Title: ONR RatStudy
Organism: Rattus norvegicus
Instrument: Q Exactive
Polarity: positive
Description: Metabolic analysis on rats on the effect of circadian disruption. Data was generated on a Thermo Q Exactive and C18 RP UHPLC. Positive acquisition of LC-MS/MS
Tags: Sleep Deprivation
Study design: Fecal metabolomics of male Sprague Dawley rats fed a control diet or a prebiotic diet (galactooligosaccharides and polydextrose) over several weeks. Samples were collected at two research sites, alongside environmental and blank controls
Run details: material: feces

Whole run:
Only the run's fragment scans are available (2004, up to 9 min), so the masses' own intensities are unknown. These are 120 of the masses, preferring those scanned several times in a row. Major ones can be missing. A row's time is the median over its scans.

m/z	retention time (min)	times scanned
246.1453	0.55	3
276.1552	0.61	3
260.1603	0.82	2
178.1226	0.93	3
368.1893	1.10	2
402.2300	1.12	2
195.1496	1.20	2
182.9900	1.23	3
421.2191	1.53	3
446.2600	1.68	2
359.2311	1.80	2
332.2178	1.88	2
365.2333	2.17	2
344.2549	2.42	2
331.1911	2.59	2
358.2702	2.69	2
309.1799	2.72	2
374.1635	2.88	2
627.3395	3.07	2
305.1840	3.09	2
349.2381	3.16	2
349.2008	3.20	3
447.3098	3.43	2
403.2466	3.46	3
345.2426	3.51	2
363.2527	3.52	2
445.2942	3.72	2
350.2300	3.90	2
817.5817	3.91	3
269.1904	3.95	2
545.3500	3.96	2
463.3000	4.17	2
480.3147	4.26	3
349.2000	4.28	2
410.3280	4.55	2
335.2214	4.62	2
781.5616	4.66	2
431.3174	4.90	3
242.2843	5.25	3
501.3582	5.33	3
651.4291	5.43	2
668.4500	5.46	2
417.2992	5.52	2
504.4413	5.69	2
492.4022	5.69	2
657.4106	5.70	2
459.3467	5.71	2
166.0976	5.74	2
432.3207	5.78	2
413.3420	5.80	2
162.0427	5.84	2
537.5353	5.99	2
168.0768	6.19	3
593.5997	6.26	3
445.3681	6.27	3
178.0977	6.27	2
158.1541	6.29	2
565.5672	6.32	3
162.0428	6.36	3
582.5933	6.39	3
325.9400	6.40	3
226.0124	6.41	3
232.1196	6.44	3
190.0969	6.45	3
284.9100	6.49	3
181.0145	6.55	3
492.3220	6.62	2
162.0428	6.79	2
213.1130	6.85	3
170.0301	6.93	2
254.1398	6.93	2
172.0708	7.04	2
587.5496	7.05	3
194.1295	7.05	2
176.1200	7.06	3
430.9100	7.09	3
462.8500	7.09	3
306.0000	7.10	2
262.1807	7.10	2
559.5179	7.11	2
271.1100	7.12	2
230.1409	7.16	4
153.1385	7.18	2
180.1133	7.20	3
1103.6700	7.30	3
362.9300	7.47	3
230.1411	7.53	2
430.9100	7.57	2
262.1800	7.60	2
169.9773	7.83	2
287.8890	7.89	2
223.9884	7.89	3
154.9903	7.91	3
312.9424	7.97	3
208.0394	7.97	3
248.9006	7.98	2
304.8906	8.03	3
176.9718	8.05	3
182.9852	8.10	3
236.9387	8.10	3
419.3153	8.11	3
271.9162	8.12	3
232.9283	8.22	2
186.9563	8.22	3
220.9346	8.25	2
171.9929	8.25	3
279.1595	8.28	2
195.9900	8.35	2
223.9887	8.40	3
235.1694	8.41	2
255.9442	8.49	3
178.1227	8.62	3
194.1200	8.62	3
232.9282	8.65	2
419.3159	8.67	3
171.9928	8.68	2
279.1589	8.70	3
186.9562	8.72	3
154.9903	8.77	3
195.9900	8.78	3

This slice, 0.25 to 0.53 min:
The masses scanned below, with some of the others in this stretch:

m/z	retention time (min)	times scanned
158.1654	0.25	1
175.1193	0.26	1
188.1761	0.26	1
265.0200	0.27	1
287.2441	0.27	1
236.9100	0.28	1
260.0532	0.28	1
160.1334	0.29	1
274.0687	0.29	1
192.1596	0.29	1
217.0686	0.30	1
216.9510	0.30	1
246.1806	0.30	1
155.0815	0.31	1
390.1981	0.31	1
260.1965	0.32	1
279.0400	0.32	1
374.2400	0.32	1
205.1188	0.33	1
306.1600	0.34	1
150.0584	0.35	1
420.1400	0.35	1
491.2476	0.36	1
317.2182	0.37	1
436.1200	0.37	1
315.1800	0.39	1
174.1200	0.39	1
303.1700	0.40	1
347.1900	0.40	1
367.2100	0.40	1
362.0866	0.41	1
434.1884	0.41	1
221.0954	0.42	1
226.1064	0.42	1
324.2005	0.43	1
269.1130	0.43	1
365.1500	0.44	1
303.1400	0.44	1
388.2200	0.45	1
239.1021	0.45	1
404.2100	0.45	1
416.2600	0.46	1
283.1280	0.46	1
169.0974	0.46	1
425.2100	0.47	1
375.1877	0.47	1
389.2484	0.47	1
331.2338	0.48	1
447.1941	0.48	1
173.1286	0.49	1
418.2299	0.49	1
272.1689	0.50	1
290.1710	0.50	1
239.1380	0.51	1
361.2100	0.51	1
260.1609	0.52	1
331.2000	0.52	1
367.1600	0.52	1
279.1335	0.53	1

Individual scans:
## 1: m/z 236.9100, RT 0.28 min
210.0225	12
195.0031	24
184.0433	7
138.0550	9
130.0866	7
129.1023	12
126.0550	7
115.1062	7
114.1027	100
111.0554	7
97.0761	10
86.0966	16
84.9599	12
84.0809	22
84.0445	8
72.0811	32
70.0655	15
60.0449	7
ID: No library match. Formula: undetermined.

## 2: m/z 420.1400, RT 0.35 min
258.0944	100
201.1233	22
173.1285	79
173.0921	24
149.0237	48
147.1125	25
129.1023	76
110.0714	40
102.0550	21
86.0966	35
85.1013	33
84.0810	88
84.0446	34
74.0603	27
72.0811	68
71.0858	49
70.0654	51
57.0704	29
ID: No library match. Formula candidates: C19H22N3O8+ 0.26. By mass alone: 147.1125 C6H15N2O2+, 102.0550 C4H8NO2+, 86.0966 C5H12N+, 85.1013 C6H13+, 84.0810 C5H10N+, 84.0446 C4H6NO+, 74.0603 C3H8NO+, 72.0811 C4H10N+, 71.0858 C5H11+, 70.0654 C4H8N+, 57.0704 C4H9+. Often a marker: 86.0966 (leucine or isoleucine immonium), 84.0810 (lysine or pipecolate immonium), 84.0446 (glutamate or glutamine fragment); isomers are possible.

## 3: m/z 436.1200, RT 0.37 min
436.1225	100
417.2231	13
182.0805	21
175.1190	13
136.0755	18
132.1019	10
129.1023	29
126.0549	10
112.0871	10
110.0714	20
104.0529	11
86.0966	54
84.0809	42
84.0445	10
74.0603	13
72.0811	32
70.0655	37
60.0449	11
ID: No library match. Formula candidates: C15H22N3O12+ 0.32. By mass alone: 86.0966 C5H12N+, 84.0809 C5H10N+, 84.0445 C4H6NO+, 74.0603 C3H8NO+, 72.0811 C4H10N+, 70.0655 C4H8N+, 60.0449 C2H6NO+. Often a marker: 86.0966 (leucine or isoleucine immonium), 84.0809 (lysine or pipecolate immonium), 84.0445 (glutamate or glutamine fragment); isomers are possible.

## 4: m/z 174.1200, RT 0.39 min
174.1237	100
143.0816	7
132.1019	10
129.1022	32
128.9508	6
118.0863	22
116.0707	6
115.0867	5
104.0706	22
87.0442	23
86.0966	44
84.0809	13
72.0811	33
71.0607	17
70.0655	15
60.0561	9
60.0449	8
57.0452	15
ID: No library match. Formula: undetermined.

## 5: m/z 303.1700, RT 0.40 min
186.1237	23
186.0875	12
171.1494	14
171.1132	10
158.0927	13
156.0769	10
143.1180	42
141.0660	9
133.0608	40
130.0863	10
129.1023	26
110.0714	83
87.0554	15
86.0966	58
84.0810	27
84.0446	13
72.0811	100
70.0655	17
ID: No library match. Formula: undetermined. By mass alone: 87.0554 C3H7N2O+, 86.0966 C5H12N+, 84.0810 C5H10N+, 84.0446 C4H6NO+, 72.0811 C4H10N+, 70.0655 C4H8N+. Often a marker: 86.0966 (leucine or isoleucine immonium), 84.0810 (lysine or pipecolate immonium), 70.0655 (proline immonium); isomers are possible.

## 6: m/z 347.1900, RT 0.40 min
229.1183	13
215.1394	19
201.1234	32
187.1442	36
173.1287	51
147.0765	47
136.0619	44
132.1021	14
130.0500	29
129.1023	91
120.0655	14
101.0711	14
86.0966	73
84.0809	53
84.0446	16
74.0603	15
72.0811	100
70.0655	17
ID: Ion formula probably C14H27N4O6+. (p = 0.69).
Peak assignments:
70.0655 = C4H8N+
72.0811 = C4H10N+
74.0603 = C3H8NO+
84.0446 = C4H6NO+
84.0809 = C5H10N+
86.0966 = C5H12N+
101.0711 = C4H9N2O+
120.0655 = C4H10NO3+
129.1023 = C6H13N2O+
130.0500 = C5H8NO3+
132.1021 = C6H14NO2+
147.0765 = C5H11N2O3+
173.1287 = C8H17N2O2+ (C6H10N2O4 lost)
187.1442 = C9H19N2O2+ (C5H8N2O4 lost)
201.1234 = C9H17N2O3+ (C5H10N2O3 lost)
215.1394 = C10H19N2O3+ (C4H8N2O3 lost)
229.1183 = C10H17N2O4+ (C4H10N2O2 lost)

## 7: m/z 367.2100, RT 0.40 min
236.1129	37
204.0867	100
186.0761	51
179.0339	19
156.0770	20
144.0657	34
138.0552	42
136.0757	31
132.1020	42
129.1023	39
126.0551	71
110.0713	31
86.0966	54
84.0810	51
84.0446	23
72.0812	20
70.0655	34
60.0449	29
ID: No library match. Formula: undetermined. By mass alone: 144.0657 C6H10NO3+, 86.0966 C5H12N+, 84.0810 C5H10N+, 84.0446 C4H6NO+, 72.0812 C4H10N+, 70.0655 C4H8N+, 60.0449 C2H6NO+. Often a marker: 86.0966 (leucine or isoleucine immonium), 84.0810 (lysine or pipecolate immonium), 84.0446 (glutamate or glutamine fragment); isomers are possible.

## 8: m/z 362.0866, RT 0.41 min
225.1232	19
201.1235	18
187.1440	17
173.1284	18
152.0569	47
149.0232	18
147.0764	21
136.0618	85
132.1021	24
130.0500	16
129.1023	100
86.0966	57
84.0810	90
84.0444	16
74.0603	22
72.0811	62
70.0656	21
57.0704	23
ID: Likely formula C11H16N5O7P ([M+H]+, ion C11H17N5O7P+). This scan alone may not settle the call. (p = 0.90).
Possible structures for C11H16N5O7P [M+H]+ (probability):
COP(=O)(O)OCC1OC(n2cnc3c(N)ncnc32)C(O)C1O (0.19)
2'-O-methyladenosine 5'-monophosphate, COC1C(O)C(COP(=O)(O)O)OC1n1cnc2c(N)ncnc21 (0.04)
not listed (0.77)
Peak assignments:
57.0704 = C4H9+
70.0656 = C4H8N+
72.0811 = C4H10N+
74.0603 = C3H8NO+
84.0444 = C4H6NO+
84.0810 = C5H10N+
86.0966 = C5H12N+
129.1023 = C6H13N2O+
130.0500 = C5H8NO3+
132.1021 = C6H14NO2+
136.0618 = C5H6N5+
147.0764 = C5H11N2O3+
152.0569 = C5H6N5O+
173.1284 = C8H17N2O2+ (C3N3O5P lost)
201.1235 = C9H17N2O3+ (C2N3O4P lost)
225.1232 = C9H15N5O2+•

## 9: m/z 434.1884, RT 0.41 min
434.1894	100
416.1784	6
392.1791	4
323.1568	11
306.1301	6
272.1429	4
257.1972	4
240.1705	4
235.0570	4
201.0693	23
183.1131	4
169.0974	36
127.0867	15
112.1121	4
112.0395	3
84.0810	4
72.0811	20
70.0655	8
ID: Likely formula C17H31N5O4S2 ([M+H]+, ion C17H32N5O4S2+). (p = 0.87). Class: Carboxylic acids and derivatives.
Peak assignments:
70.0655 = C4H8N+
72.0811 = C4H10N+
84.0810 = C5H10N+
112.0395 = C5H6NO2+
112.1121 = C7H14N+
127.0867 = C6H11N2O+
169.0974 = C8H13N2O2+
183.1131 = C9H15N2O2+
240.1705 = C12H22N3O2+ (C5H10N2O2S2 lost)
257.1972 = C12H25N4O2+ (C5H7NO2S2 lost)
272.1429 = C12H22N3O2S+ (C5H10N2O2S lost)
306.1301 = C12H24N3O2S2+ (C5H8N2O2 lost)
323.1568 = C12H27N4O2S2+ (C5H5NO2 lost)
392.1791 = C15H30N5O3S2+ (C2H2O lost)
416.1784 = C17H30N5O3S2+ (H2O lost)
434.1894 = C17H32N5O4S2+ (precursor)

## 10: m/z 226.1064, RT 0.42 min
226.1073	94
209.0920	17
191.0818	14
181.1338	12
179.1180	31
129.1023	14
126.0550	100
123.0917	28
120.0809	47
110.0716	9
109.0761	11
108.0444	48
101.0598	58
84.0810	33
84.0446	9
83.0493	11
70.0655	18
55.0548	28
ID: Likely formula C11H15NO4 ([M+H]+, ion C11H16NO4+). (p = 0.77).
Possible structures for C11H15NO4 [M+H]+ (probability):
5-(3-hydroxy-2-methyl-4-oxo-1-pyridinyl)pentanoic acid, Cc1c(O)c(=O)ccn1CCCCC(=O)O (0.24)
not listed (0.76)
Peak assignments:
55.0548 = C4H7+ (C7H9NO4 lost)
70.0655 = C4H8N+ (C7H8O4 lost)
83.0493 = C5H7O+ (C6H9NO3 lost)
84.0446 = C4H6NO+ (C7H10O3 lost)
84.0810 = C5H10N+ (C6H6O4 lost)
101.0598 = C5H9O2+ (C6H7NO2 lost)
108.0444 = C6H6NO+ (C5H10O3 lost)
120.0809 = C8H10N+ (C3H6O4 lost)
126.0550 = C6H8NO2+ (C5H8O2 lost)
226.1073 = C11H16NO4+ (precursor)

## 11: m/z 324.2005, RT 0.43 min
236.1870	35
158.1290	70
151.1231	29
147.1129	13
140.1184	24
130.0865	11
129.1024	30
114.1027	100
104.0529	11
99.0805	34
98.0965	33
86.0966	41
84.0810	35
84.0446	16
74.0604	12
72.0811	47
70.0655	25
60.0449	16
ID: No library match. Formula: undetermined. By mass alone: 151.1231 C9H15N2+, 98.0965 C6H12N+, 86.0966 C5H12N+, 84.0810 C5H10N+, 84.0446 C4H6NO+, 74.0604 C3H8NO+, 72.0811 C4H10N+, 70.0655 C4H8N+, 60.0449 C2H6NO+. Often a marker: 86.0966 (leucine or isoleucine immonium), 84.0810 (lysine or pipecolate immonium), 84.0446 (glutamate or glutamine fragment); isomers are possible.

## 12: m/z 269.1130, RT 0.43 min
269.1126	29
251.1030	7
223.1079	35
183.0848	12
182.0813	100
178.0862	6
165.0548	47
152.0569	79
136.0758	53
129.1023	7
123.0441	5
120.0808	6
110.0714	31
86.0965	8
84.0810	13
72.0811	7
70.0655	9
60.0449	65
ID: Tentatively Ser-Tyr, NC(CO)C(=O)NC(Cc1ccc(O)cc1)C(=O)O or a related isomer (C12H16N2O5, [M+H]+). (p = 0.68). Class: Carboxylic acids and derivatives.
Peak assignments:
60.0449 = C2H6NO+
70.0655 = C4H8N+ (C8H9NO5 lost)
72.0811 = C4H10N+ (C8H7NO5 lost)
84.0810 = C5H10N+ (C7H7NO5 lost)
86.0965 = C5H12N+ (C7H5NO5 lost)
120.0808 = C8H10N+ (C4H7NO5 lost)
123.0441 = C7H7O2+ (C5H10N2O3 lost)
129.1023 = C6H13N2O+ (C6H4O4 lost)
136.0758 = C8H10NO+ (C4H7NO4 lost)
165.0548 = C9H9O3+ (C3H8N2O2 lost)
178.0862 = C10H12NO2+ (C2H5NO3 lost)
182.0813 = C9H12NO3+ (C3H5NO2 lost)
223.1079 = C11H15N2O3+ (CH2O2 lost)
251.1030 = C12H15N2O4+ (H2O lost)
269.1126 = C12H17N2O5+ (precursor)

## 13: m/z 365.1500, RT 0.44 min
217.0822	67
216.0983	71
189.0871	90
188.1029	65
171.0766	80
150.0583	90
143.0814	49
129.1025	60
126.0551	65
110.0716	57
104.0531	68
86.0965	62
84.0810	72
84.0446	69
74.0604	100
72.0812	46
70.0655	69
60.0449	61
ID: Likely formula C13H24N4O6S ([M+H]+, ion C13H25N4O6S+). This scan alone may not settle the call. (p = 0.85).
Possible structures for C13H24N4O6S [M+H]+ (probability):
Asn-Thr-Met, CSCCC(NC(=O)C(NC(=O)C(N)CC(N)=O)C(C)O)C(=O)O (0.39)
not listed (0.61)
Peak assignments:
60.0449 = C2H6NO+
70.0655 = C4H8N+
72.0812 = C4H10N+
74.0604 = C3H8NO+
84.0446 = C4H6NO+
84.0810 = C5H10N+
86.0965 = C5H12N+
104.0531 = C4H10NS+
110.0716 = C5H8N3+
126.0551 = C6H8NO2+
129.1025 = C6H13N2O+
143.0814 = C6H11N2O2+
150.0583 = C5H12NO2S+
171.0766 = C7H11N2O3+ (C6H14N2O3S lost)
188.1029 = C7H14N3O3+ (C6H11NO3S lost)
189.0871 = C7H13N2O4+ (C6H12N2O2S lost)
216.0983 = C8H14N3O4+ (C5H11NO2S lost)
217.0822 = C8H13N2O5+ (C5H12N2OS lost)

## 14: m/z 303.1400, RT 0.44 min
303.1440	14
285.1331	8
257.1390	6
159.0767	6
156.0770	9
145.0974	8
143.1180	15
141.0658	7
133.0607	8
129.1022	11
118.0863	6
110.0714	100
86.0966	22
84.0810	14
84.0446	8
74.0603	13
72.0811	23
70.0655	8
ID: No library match. Formula: undetermined. By mass alone: 86.0966 C5H12N+, 84.0810 C5H10N+, 84.0446 C4H6NO+, 74.0603 C3H8NO+, 72.0811 C4H10N+, 70.0655 C4H8N+. Often a marker: 86.0966 (leucine or isoleucine immonium); isomers are possible.

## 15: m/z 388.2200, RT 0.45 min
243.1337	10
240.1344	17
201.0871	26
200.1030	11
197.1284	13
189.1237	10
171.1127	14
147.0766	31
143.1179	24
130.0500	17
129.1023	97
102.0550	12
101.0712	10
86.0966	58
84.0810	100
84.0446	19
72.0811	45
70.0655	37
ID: Tentatively Gln-Leu-Gln, CC(C)CC(NC(=O)C(N)CCC(N)=O)C(=O)NC(CCC(N)=O)C(=O)O or a related isomer (C16H29N5O6, [M+H]+). (p = 0.51). Class: Polypeptides.
Possible structures for C16H29N5O6 [M+H]+ (probability):
Gln-Leu-Gln, CC(C)CC(NC(=O)C(N)CCC(N)=O)C(=O)NC(CCC(N)=O)C(=O)O (0.14)
not listed (0.86)
Peak assignments:
70.0655 = C4H8N+
72.0811 = C4H10N+
84.0446 = C4H6NO+
84.0810 = C5H10N+
86.0966 = C5H12N+
101.0712 = C4H9N2O+
102.0550 = C4H8NO2+
129.1023 = C6H13N2O+
130.0500 = C5H8NO3+
143.1179 = C7H15N2O+
147.0766 = C5H11N2O3+
171.1127 = C8H15N2O2+
189.1237 = C8H17N2O3+ (C8H13N3O3 lost)
197.1284 = C10H17N2O2+ (C6H13N3O4 lost)
200.1030 = C8H14N3O3+ (C8H16N2O3 lost)
201.0871 = C8H13N2O4+ (C8H17N3O2 lost)
240.1344 = C11H18N3O3+ (C5H12N2O3 lost)
243.1337 = C11H19N2O4+ (C5H11N3O2 lost)

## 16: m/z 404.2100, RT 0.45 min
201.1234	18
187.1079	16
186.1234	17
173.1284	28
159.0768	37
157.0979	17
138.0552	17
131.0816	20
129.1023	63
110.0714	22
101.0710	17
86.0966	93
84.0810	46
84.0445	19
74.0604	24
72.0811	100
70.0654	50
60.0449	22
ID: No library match. Formula: undetermined. By mass alone: 101.0710 C4H9N2O+, 86.0966 C5H12N+, 84.0810 C5H10N+, 84.0445 C4H6NO+, 74.0604 C3H8NO+, 72.0811 C4H10N+, 70.0654 C4H8N+, 60.0449 C2H6NO+. Often a marker: 86.0966 (leucine or isoleucine immonium), 84.0810 (lysine or pipecolate immonium), 84.0445 (glutamate or glutamine fragment); isomers are possible.

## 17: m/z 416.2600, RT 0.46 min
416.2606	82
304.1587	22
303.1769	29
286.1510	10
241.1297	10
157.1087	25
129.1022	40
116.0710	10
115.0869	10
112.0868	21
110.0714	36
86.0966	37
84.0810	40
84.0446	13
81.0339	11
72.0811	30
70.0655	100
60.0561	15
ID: Tentatively Ile-Gln-Arg, CCC(C)C(N)C(=O)NC(CCC(N)=O)C(=O)NC(CCCN=C(N)N)C(=O)O or a related isomer (C17H33N7O5, [M+H]+). (p = 0.51). Class: Polypeptides.
Peak assignments:
70.0655 = C4H8N+
72.0811 = C4H10N+
81.0339 = C5H5O+
84.0446 = C4H6NO+
84.0810 = C5H10N+
86.0966 = C5H12N+
110.0714 = C5H8N3+
112.0868 = C5H10N3+
115.0869 = C5H11N2O+
116.0710 = C5H10NO2+
129.1022 = C6H13N2O+
157.1087 = C6H13N4O+
241.1297 = C10H17N4O3+ (C7H17N3O2 lost)
286.1510 = C11H20N5O4+ (C6H14N2O lost)
303.1769 = C11H23N6O4+ (C6H11NO lost)
416.2606 = C17H34N7O5+ (precursor)

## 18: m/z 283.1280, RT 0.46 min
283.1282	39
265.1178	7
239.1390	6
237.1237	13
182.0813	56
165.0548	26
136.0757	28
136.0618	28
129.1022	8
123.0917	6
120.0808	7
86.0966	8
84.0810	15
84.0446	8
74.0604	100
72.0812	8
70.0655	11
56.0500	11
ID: Likely Thr-Tyr, CC(O)C(N)C(=O)NC(Cc1ccc(O)cc1)C(=O)O or a close isomer (C13H18N2O5, [M+H]+). (p = 0.74). Class: Carboxylic acids and derivatives.
Peak assignments:
56.0500 = C3H6N+
70.0655 = C4H8N+
72.0812 = C4H10N+
74.0604 = C3H8NO+
84.0446 = C4H6NO+ (C9H13NO4 lost)
84.0810 = C5H10N+ (C8H9NO5 lost)
86.0966 = C5H12N+ (C8H7NO5 lost)
120.0808 = C8H10N+ (C5H9NO5 lost)
123.0917 = C7H11N2+ (C6H8O5 lost)
129.1022 = C6H13N2O+ (C7H6O4 lost)
136.0757 = C8H10NO+ (C5H9NO4 lost)
165.0548 = C9H9O3+ (C4H10N2O2 lost)
182.0813 = C9H12NO3+ (C4H7NO2 lost)
237.1237 = C12H17N2O3+ (CH2O2 lost)
239.1390 = C12H19N2O3+ (CO2 lost)
265.1178 = C13H17N2O4+ (H2O lost)
283.1282 = C13H19N2O5+ (precursor)

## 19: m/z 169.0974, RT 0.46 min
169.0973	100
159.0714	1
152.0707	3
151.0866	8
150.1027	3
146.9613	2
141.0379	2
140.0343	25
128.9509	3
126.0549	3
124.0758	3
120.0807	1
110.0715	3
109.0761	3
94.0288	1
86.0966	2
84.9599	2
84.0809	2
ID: Likely formula C8H12N2O2 ([M+H]+, ion C8H13N2O2+).

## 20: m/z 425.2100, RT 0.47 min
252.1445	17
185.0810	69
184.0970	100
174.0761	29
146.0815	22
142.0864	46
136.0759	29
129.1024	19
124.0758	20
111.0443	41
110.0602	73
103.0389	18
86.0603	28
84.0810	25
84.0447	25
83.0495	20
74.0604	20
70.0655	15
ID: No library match. Formula candidates: C21H33N2O5S+ 0.38; C17H33N2O10+ 0.16; C24H29N2O5+ 0.14. By mass alone: 146.0815 C6H12NO3+, 103.0389 C4H7O3+, 86.0603 C4H8NO+, 84.0810 C5H10N+, 84.0447 C4H6NO+, 74.0604 C3H8NO+, 70.0655 C4H8N+. Often a marker: 84.0810 (lysine or pipecolate immonium), 84.0447 (glutamate or glutamine fragment), 70.0655 (proline immonium); isomers are possible.

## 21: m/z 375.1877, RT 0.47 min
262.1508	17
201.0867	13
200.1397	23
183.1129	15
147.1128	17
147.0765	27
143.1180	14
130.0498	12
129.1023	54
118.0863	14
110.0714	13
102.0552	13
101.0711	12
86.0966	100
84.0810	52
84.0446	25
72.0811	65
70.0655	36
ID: Likely formula C15H26N4O7 ([M+H]+, ion C15H27N4O7+). (p = 0.83).
Peak assignments:
70.0655 = C4H8N+
72.0811 = C4H10N+
84.0446 = C4H6NO+
84.0810 = C5H10N+
86.0966 = C5H12N+
101.0711 = C4H9N2O+
102.0552 = C4H8NO2+
110.0714 = C5H8N3+
118.0863 = C5H12NO2+
129.1023 = C6H13N2O+
130.0498 = C5H8NO3+
143.1180 = C7H15N2O+
147.0765 = C5H11N2O3+
147.1128 = C6H15N2O2+
183.1129 = C9H15N2O2+ (C6H12N2O5 lost)
200.1397 = C9H18N3O2+ (C6H9NO5 lost)
201.0867 = C8H13N2O4+ (C7H14N2O3 lost)

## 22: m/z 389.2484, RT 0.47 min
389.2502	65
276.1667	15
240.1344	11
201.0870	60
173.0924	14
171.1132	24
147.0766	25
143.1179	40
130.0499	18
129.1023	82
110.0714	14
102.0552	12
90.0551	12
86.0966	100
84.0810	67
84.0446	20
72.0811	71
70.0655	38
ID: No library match. Formula candidates: C19H37N2O4S+ 0.13. By mass alone: 130.0499 C5H8NO3+, 102.0552 C4H8NO2+, 90.0551 C3H8NO2+, 86.0966 C5H12N+, 84.0810 C5H10N+, 84.0446 C4H6NO+, 72.0811 C4H10N+, 70.0655 C4H8N+. Often a marker: 86.0966 (leucine or isoleucine immonium), 84.0810 (lysine or pipecolate immonium), 84.0446 (glutamate or glutamine fragment); isomers are possible.

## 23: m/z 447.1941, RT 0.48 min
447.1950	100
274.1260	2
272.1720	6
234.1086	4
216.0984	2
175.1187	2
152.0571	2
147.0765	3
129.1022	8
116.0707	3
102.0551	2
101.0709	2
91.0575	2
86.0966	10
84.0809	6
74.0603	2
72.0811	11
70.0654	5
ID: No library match. Formula candidates: C23H31N2O5S+ 0.24. By mass alone: 147.0765 C5H11N2O3+, 116.0707 C5H10NO2+, 102.0551 C4H8NO2+, 101.0709 C4H9N2O+, 86.0966 C5H12N+, 84.0809 C5H10N+, 74.0603 C3H8NO+, 72.0811 C4H10N+, 70.0654 C4H8N+. Often a marker: 86.0966 (leucine or isoleucine immonium), 84.0809 (lysine or pipecolate immonium), 70.0654 (proline immonium); isomers are possible.

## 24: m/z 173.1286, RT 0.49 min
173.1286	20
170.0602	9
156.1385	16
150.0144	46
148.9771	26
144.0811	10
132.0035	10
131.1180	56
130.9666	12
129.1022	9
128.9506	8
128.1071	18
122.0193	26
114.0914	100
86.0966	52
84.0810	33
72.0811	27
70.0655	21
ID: Ion formula probably C8H17N2O2+. This scan alone may not settle the call. (p = 0.89).
Peak assignments:
70.0655 = C4H8N+ (C4H9NO2 lost)
72.0811 = C4H10N+ (C4H7NO2 lost)
84.0810 = C5H10N+ (C3H7NO2 lost)
86.0966 = C5H12N+ (C3H5NO2 lost)
114.0914 = C6H12NO+ (C2H5NO lost)
128.1071 = C7H14NO+ (CH3NO lost)
129.1022 = C6H13N2O+ (C2H4O lost)
131.1180 = C6H15N2O+ (C2H2O lost)
173.1286 = C8H17N2O2+ (precursor)

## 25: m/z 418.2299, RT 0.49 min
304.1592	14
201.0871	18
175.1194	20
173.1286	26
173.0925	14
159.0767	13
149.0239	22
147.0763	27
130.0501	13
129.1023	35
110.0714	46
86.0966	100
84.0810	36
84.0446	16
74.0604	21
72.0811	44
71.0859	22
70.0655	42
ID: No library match. Formula candidates: C17H32N5O7+ 0.33. By mass alone: 147.0763 C5H11N2O3+, 130.0501 C5H8NO3+, 86.0966 C5H12N+, 84.0810 C5H10N+, 84.0446 C4H6NO+, 74.0604 C3H8NO+, 72.0811 C4H10N+, 71.0859 C5H11+, 70.0655 C4H8N+. Often a marker: 86.0966 (leucine or isoleucine immonium), 84.0810 (lysine or pipecolate immonium), 84.0446 (glutamate or glutamine fragment); isomers are possible.

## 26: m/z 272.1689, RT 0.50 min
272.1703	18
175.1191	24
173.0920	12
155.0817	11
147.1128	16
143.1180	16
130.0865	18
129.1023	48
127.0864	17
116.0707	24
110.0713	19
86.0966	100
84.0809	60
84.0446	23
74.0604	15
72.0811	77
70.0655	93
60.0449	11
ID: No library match. Formula candidates: C14H26NO2S+ 0.11. By mass alone: 147.1128 C6H15N2O2+, 116.0707 C5H10NO2+, 86.0966 C5H12N+, 84.0809 C5H10N+, 84.0446 C4H6NO+, 74.0604 C3H8NO+, 72.0811 C4H10N+, 70.0655 C4H8N+, 60.0449 C2H6NO+. Often a marker: 86.0966 (leucine or isoleucine immonium), 84.0809 (lysine or pipecolate immonium), 84.0446 (glutamate or glutamine fragment); isomers are possible.

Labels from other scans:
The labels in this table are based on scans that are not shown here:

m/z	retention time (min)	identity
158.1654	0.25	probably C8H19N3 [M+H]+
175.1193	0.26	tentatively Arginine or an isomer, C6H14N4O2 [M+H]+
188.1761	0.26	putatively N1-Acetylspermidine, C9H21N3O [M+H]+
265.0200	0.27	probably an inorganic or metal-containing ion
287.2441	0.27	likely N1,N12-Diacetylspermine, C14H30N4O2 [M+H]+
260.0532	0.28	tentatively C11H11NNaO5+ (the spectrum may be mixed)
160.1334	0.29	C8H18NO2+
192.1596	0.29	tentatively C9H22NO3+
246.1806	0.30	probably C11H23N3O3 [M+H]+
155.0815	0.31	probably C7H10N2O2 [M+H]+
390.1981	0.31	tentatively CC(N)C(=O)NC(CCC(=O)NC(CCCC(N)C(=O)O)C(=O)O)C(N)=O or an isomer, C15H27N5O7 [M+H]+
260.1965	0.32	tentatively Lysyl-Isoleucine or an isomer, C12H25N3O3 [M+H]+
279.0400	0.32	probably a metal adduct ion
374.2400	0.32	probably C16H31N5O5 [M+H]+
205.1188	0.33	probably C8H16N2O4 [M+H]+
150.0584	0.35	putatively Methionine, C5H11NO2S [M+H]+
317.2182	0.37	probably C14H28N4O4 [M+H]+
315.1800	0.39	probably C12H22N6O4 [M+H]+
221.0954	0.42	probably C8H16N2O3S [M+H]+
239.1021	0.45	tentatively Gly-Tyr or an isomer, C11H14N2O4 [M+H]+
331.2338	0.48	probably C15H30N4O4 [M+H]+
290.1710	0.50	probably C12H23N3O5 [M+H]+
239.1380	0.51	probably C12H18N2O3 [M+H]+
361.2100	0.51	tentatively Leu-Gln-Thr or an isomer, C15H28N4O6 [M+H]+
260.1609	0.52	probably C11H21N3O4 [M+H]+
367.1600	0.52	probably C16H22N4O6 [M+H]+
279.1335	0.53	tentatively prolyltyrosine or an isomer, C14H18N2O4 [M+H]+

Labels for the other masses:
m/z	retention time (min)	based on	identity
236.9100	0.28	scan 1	unknown
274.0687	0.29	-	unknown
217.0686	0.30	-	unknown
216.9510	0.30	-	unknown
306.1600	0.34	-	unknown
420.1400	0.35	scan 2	unknown
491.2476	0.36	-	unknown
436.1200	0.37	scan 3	unknown
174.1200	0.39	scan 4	unknown
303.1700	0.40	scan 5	unknown
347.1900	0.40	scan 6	tentatively C14H27N4O6+
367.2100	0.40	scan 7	unknown
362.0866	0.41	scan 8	probably C11H16N5O7P [M+H]+
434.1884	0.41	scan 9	probably C17H31N5O4S2 [M+H]+
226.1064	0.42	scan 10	probably C11H15NO4 [M+H]+
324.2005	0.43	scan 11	unknown
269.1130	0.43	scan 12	tentatively Ser-Tyr or an isomer, C12H16N2O5 [M+H]+
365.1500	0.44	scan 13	probably C13H24N4O6S [M+H]+
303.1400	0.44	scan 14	unknown
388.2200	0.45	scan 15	tentatively Gln-Leu-Gln or an isomer, C16H29N5O6 [M+H]+
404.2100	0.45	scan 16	unknown
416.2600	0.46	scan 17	tentatively Ile-Gln-Arg or an isomer, C17H33N7O5 [M+H]+
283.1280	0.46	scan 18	likely Thr-Tyr or an isomer, C13H18N2O5 [M+H]+
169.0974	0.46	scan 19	probably C8H12N2O2 [M+H]+
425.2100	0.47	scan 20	unknown
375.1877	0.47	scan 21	probably C15H26N4O7 [M+H]+
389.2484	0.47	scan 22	unknown
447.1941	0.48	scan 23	unknown
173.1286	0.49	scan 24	tentatively C8H17N2O2+
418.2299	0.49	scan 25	unknown
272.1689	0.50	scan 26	unknown
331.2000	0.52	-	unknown